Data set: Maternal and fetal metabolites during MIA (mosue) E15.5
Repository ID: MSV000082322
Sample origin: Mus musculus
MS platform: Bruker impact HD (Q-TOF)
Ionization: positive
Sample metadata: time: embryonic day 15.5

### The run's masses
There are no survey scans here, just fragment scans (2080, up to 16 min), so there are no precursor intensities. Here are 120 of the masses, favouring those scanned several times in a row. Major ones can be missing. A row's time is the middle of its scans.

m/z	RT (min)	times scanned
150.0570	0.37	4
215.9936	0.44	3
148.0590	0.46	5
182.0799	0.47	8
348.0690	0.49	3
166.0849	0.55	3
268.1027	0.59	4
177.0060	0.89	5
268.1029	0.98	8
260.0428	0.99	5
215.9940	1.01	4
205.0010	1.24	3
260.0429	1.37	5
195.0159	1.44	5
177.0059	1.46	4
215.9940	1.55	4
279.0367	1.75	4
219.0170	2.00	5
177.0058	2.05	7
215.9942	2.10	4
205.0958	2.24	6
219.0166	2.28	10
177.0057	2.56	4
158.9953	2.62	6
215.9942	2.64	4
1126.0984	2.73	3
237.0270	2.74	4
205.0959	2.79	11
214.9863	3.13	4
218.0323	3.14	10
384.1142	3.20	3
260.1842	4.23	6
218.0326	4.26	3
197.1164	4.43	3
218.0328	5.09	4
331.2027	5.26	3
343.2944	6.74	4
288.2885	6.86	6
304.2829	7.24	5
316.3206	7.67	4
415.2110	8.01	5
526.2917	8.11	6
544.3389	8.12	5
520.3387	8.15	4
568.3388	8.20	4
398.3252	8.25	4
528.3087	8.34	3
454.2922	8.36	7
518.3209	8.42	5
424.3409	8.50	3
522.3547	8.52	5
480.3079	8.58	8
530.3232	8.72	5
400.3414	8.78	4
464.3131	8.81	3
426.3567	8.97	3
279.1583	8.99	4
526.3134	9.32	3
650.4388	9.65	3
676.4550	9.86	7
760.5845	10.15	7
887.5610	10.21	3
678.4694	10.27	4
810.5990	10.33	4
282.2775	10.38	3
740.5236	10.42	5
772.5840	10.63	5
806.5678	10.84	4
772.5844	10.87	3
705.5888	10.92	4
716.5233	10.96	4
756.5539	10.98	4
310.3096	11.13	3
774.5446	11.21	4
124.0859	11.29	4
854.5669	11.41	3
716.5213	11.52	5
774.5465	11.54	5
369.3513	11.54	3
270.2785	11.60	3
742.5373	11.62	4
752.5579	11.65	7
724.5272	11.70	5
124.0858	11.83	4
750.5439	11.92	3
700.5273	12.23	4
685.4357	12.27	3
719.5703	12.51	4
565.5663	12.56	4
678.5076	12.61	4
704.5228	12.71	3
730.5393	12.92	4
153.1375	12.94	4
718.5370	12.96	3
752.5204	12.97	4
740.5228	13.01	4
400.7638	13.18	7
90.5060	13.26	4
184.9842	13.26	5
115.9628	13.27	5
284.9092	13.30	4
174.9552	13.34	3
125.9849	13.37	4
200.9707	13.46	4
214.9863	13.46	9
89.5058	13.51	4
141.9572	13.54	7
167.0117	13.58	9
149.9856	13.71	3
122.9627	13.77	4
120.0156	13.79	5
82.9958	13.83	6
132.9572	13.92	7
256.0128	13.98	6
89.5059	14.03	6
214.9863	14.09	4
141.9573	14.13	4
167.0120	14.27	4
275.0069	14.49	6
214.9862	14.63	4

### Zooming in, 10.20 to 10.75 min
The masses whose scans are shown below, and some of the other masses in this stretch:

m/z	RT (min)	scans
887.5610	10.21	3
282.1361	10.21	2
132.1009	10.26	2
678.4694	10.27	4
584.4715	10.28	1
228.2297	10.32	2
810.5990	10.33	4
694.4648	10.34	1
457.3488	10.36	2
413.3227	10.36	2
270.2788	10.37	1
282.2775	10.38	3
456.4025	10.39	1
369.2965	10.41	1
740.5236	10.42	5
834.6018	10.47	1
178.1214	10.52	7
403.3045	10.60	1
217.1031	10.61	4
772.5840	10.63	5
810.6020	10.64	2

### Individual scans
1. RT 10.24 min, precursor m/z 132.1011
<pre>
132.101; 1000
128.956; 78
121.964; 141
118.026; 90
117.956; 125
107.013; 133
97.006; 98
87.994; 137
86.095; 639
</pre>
Best ion formula, uncertain: C6H14NO2+.

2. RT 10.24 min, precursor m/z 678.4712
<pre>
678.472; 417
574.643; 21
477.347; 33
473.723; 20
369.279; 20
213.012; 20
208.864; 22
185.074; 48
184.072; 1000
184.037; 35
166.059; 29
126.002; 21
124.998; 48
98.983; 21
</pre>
Best ion formula, uncertain: C35H69NO9P+. A better scan would help confirm this.
Annotated peaks: 184.072 = C5H15NO4P+; 678.472 = C35H69NO9P+ (precursor)

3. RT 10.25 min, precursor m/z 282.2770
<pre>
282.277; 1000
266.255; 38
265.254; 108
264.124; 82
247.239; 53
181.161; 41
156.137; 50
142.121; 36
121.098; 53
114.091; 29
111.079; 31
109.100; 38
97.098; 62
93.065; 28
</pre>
Best ion formula, uncertain: C18H36NO+. A better scan would help confirm this.

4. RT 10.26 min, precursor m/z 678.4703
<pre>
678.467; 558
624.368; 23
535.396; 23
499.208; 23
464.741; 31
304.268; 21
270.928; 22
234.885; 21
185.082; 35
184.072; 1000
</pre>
C35H69NO9P+; most likely C35H68NO9P as [M+H]+. No structure assigned. Likely class: Glycerophospholipids.
Annotated peaks: 184.072 = C5H15NO4P+; 678.467 = C35H69NO9P+ (precursor)

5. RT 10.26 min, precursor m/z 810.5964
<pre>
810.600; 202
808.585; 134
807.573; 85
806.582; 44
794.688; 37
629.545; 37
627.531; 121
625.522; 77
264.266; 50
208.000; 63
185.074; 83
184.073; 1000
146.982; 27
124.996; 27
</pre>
C46H85NO8P+; most likely C46H84NO8P as [M+H]+. No structure assigned. Likely class: Glycerophospholipids.
Annotated peaks: 184.073 = C5H15NO4P+; 208.000 = C5H7NO6P+; 264.266 = C18H34N+; 627.531 = C41H71O4+; 810.600 = C46H85NO8P+ (precursor)

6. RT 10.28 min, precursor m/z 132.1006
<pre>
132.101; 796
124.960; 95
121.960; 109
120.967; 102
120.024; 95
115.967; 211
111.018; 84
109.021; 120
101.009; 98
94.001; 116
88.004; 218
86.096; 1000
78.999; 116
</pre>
C6H14NO2+; most likely C6H13NO2 as [M+H]+. No structure assigned. Likely class: Carboxylic acids and derivatives.
Ranked candidates for C6H13NO2 [M+H]+: Leucine, CC(C)CC(N)C(=O)O, p=0.09; Isoleucine, CCC(C)C(N)C(=O)O, p=0.05; not listed, p=0.86
Annotated peaks: 86.096 = C5H12N+; 132.101 = C6H14NO2+ (precursor)

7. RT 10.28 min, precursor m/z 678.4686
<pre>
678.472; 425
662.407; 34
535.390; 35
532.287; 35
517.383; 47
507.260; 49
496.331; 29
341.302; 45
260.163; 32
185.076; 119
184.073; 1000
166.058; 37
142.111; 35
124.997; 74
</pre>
Best ion formula, uncertain: C35H69NO9P+. A better scan would help confirm this.
Annotated peaks: 184.073 = C5H15NO4P+; 341.302 = C21H41O3+; 517.383 = C32H53O5+; 678.472 = C35H69NO9P+ (precursor)

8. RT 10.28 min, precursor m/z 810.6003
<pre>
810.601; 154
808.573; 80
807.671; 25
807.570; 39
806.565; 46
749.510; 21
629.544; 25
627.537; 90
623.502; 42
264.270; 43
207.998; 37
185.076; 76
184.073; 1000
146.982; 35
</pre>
C46H85NO8P+; most likely C46H84NO8P as [M+H]+. No structure assigned. Likely class: Glycerophospholipids.
Annotated peaks: 184.073 = C5H15NO4P+; 810.601 = C46H85NO8P+ (precursor)

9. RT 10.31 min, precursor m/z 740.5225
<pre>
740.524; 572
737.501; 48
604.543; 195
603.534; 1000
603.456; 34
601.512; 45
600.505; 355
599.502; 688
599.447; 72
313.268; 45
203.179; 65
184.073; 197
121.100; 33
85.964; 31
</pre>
Level 4: C41H75NO8P+.
Annotated peaks: 184.073 = C5H15NO4P+; 203.179 = C15H23+; 599.502 = C39H67O4+; 600.505 = C35H71NO4P+; 603.534 = C39H71O4+; 740.524 = C41H75NO8P+ (precursor)

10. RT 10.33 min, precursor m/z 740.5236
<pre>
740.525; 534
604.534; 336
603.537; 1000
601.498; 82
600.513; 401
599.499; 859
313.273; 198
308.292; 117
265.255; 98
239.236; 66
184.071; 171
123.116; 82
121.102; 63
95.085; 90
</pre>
No formula scored well. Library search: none.

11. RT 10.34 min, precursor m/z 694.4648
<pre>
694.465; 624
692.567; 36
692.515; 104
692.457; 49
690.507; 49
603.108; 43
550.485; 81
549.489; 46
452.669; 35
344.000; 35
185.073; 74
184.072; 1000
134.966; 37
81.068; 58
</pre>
Best ion formula, uncertain: C35H69NO10P+.
Ranked candidates for C35H69NO10P [M]+: CCCCCCCCCCCC(=O)OC1C(COP(=O)(O)OCC[N+](C)(C)C)OC(OC)C1OC(=O)CCCCCCCCCCC, p=0.22; not listed, p=0.78
Annotated peaks: 184.072 = C5H15NO4P+; 694.465 = C35H69NO10P+ (precursor)

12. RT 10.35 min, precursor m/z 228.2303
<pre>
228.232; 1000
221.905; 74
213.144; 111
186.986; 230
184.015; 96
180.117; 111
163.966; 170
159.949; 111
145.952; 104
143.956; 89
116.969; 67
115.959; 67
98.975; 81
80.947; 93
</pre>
Best ion formula, uncertain: C14H30NO+. A better scan would help confirm this.

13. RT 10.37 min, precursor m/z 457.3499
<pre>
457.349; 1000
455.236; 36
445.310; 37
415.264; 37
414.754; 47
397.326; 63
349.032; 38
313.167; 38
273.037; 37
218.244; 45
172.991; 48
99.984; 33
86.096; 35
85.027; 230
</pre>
Losses from the precursor: C2H4O2 to 397.326. No formula scored well. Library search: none.

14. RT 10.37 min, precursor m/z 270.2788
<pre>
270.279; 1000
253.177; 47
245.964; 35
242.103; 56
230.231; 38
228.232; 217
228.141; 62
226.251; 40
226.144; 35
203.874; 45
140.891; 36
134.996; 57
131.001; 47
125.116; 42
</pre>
Best ion formula, uncertain: C17H36NO+.

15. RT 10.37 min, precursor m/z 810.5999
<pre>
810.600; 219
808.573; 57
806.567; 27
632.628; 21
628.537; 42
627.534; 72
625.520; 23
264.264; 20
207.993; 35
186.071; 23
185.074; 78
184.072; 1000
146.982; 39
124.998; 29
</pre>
C46H85NO8P+; most likely C46H84NO8P as [M+H]+. No structure assigned. Likely class: Glycerophospholipids.
Annotated peaks: 184.072 = C5H15NO4P+; 628.537 = C37H75NO4P+; 810.600 = C46H85NO8P+ (precursor)

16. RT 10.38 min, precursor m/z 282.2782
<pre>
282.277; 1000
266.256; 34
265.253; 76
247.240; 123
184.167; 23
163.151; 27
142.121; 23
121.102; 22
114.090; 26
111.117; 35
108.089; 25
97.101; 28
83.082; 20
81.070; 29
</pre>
C18H36NO+; most likely C18H35NO as [M+H]+. No structure assigned.

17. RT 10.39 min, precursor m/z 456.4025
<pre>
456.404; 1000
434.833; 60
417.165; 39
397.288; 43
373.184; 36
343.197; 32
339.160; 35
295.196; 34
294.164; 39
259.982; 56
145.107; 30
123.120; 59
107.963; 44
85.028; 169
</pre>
Best ion formula, uncertain: C27H54NO4+.

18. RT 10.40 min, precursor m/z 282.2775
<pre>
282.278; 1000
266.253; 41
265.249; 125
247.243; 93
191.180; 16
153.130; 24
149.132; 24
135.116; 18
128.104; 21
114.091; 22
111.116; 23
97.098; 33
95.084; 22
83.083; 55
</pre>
Likely the lipid FA 18:1 amide (C18H35NO, [M+H]+).

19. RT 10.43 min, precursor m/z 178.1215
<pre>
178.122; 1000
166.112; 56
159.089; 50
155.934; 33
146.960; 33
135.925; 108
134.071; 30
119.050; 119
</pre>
Composition C11H16NO+; not identified further. A better scan would help confirm this.

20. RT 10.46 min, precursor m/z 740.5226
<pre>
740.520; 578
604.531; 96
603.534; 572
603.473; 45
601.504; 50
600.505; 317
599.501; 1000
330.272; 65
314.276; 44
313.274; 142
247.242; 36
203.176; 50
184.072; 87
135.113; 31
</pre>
Composition C41H75NO8P+; not identified further. Likely class: Glycerophospholipids. A better scan would help confirm this.
Annotated peaks: 184.072 = C5H15NO4P+; 313.274 = C19H37O3+; 599.501 = C39H67O4+; 603.473 = C34H68O6P+; 603.534 = C39H71O4+; 740.520 = C41H75NO8P+ (precursor)

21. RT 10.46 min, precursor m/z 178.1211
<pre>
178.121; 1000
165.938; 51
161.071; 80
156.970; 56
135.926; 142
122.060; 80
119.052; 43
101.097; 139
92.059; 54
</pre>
Composition C11H16NO+; not identified further. A better scan would help confirm this.

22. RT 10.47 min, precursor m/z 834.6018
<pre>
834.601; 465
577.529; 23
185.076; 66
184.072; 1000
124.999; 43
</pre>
Fragments are those of a phosphatidylcholine. Mass fits PC 40:6, C48H84NO8P, as [M+H]+.
Annotated peaks: 124.999 = C2H6O4P+; 184.072 = C5H15NO4P+; 834.601 = C48H85NO8P+ (precursor)

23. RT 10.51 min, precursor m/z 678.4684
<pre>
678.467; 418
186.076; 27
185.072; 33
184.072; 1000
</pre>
C35H69NO9P+; most likely C35H68NO9P as [M+H]+. No structure assigned. Likely class: Glycerophospholipids.
Annotated peaks: 184.072 = C5H15NO4P+; 678.467 = C35H69NO9P+ (precursor)

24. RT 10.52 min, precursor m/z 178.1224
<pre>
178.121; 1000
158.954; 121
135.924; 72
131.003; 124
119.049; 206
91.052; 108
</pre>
Composition C11H16NO+; not identified further.

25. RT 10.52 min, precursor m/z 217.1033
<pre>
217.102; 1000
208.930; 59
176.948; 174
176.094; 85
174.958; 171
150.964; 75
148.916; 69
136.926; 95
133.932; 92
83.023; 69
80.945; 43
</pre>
Reads as inorganic or metal-containing ion. A better scan would help confirm this.

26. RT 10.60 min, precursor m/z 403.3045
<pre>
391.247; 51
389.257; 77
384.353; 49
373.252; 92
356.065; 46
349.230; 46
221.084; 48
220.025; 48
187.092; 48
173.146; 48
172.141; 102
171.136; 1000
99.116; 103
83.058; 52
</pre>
[M+H]+ of C22H42O6; a weak lead is Triethylene glycol bis(2-ethylhexanoate), CCCCC(CC)C(=O)OCCOCCOCCOC(=O)C(CC)CCCC or something close to it.
Ranked candidates for C22H42O6 [M+H]+: Triethylene glycol bis(2-ethylhexanoate), CCCCC(CC)C(=O)OCCOCCOCCOC(=O)C(CC)CCCC, p=0.14; not listed, p=0.86
Annotated peaks: 99.116 = C7H15+; 171.136 = C10H19O2+

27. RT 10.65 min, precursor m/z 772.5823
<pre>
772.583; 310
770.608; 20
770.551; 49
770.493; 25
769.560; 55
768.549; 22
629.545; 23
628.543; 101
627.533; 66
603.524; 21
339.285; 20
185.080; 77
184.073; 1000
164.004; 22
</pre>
Composition C43H83NO8P+; not identified further. Likely class: Glycerophospholipids.
Annotated peaks: 184.073 = C5H15NO4P+; 185.080 = C9H13O4+; 627.533 = C41H71O4+; 628.543 = C37H75NO4P+; 772.583 = C43H83NO8P+ (precursor)

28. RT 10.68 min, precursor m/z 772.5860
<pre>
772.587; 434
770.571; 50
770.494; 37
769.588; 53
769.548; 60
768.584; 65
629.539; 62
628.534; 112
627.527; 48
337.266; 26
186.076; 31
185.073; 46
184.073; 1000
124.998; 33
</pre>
Composition C43H83NO8P+; not identified further. A better scan would help confirm this.

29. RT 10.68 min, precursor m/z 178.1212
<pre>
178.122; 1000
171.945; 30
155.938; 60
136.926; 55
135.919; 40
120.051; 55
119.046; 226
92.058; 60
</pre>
Best ion formula, uncertain: C11H16NO+. A better scan would help confirm this.

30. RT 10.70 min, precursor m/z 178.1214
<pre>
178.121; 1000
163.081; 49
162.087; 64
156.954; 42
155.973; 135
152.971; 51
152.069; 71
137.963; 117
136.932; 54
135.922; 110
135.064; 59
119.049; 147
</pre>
Best ion formula, uncertain: C11H16NO+. A better scan would help confirm this.

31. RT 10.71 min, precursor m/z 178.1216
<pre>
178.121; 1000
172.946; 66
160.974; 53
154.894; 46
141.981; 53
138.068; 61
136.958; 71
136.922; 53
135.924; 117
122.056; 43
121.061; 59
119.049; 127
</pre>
Best ion formula, uncertain: C11H16NO+. A better scan would help confirm this.

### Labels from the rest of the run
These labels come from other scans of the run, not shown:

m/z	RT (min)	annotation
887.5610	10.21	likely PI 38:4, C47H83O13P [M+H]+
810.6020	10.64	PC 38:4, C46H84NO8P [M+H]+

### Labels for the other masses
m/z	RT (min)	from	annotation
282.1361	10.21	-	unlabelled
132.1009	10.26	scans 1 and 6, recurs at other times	probably C6H13NO2 [M+H]+ (perhaps background, or a peak's tail)
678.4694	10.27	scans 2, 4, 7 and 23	probably C35H68NO9P [M+H]+
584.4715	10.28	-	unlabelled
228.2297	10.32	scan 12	tentatively C14H30NO+
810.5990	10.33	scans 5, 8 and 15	probably C46H84NO8P [M+H]+
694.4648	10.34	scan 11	tentatively C35H69NO10P+
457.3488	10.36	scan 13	unlabelled
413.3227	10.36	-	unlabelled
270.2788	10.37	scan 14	tentatively C17H36NO+
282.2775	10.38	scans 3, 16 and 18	likely FA 18:1 amide, C18H35NO [M+H]+, usually a lab contaminant
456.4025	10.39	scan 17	tentatively C27H54NO4+
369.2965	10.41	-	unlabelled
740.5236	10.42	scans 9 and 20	C41H75NO8P+
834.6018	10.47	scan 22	PC 40:6, C48H84NO8P [M+H]+
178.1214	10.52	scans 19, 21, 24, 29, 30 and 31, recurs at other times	probably C11H16NO+ (perhaps background, or a peak's tail)
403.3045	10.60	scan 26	tentatively Triethylene glycol bis(2-ethylhexanoate) or an isomer, C22H42O6 [M+H]+, usually a lab contaminant
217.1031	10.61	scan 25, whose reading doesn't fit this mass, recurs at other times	unlabelled (perhaps background, or a peak's tail)
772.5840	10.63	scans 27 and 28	C43H83NO8P+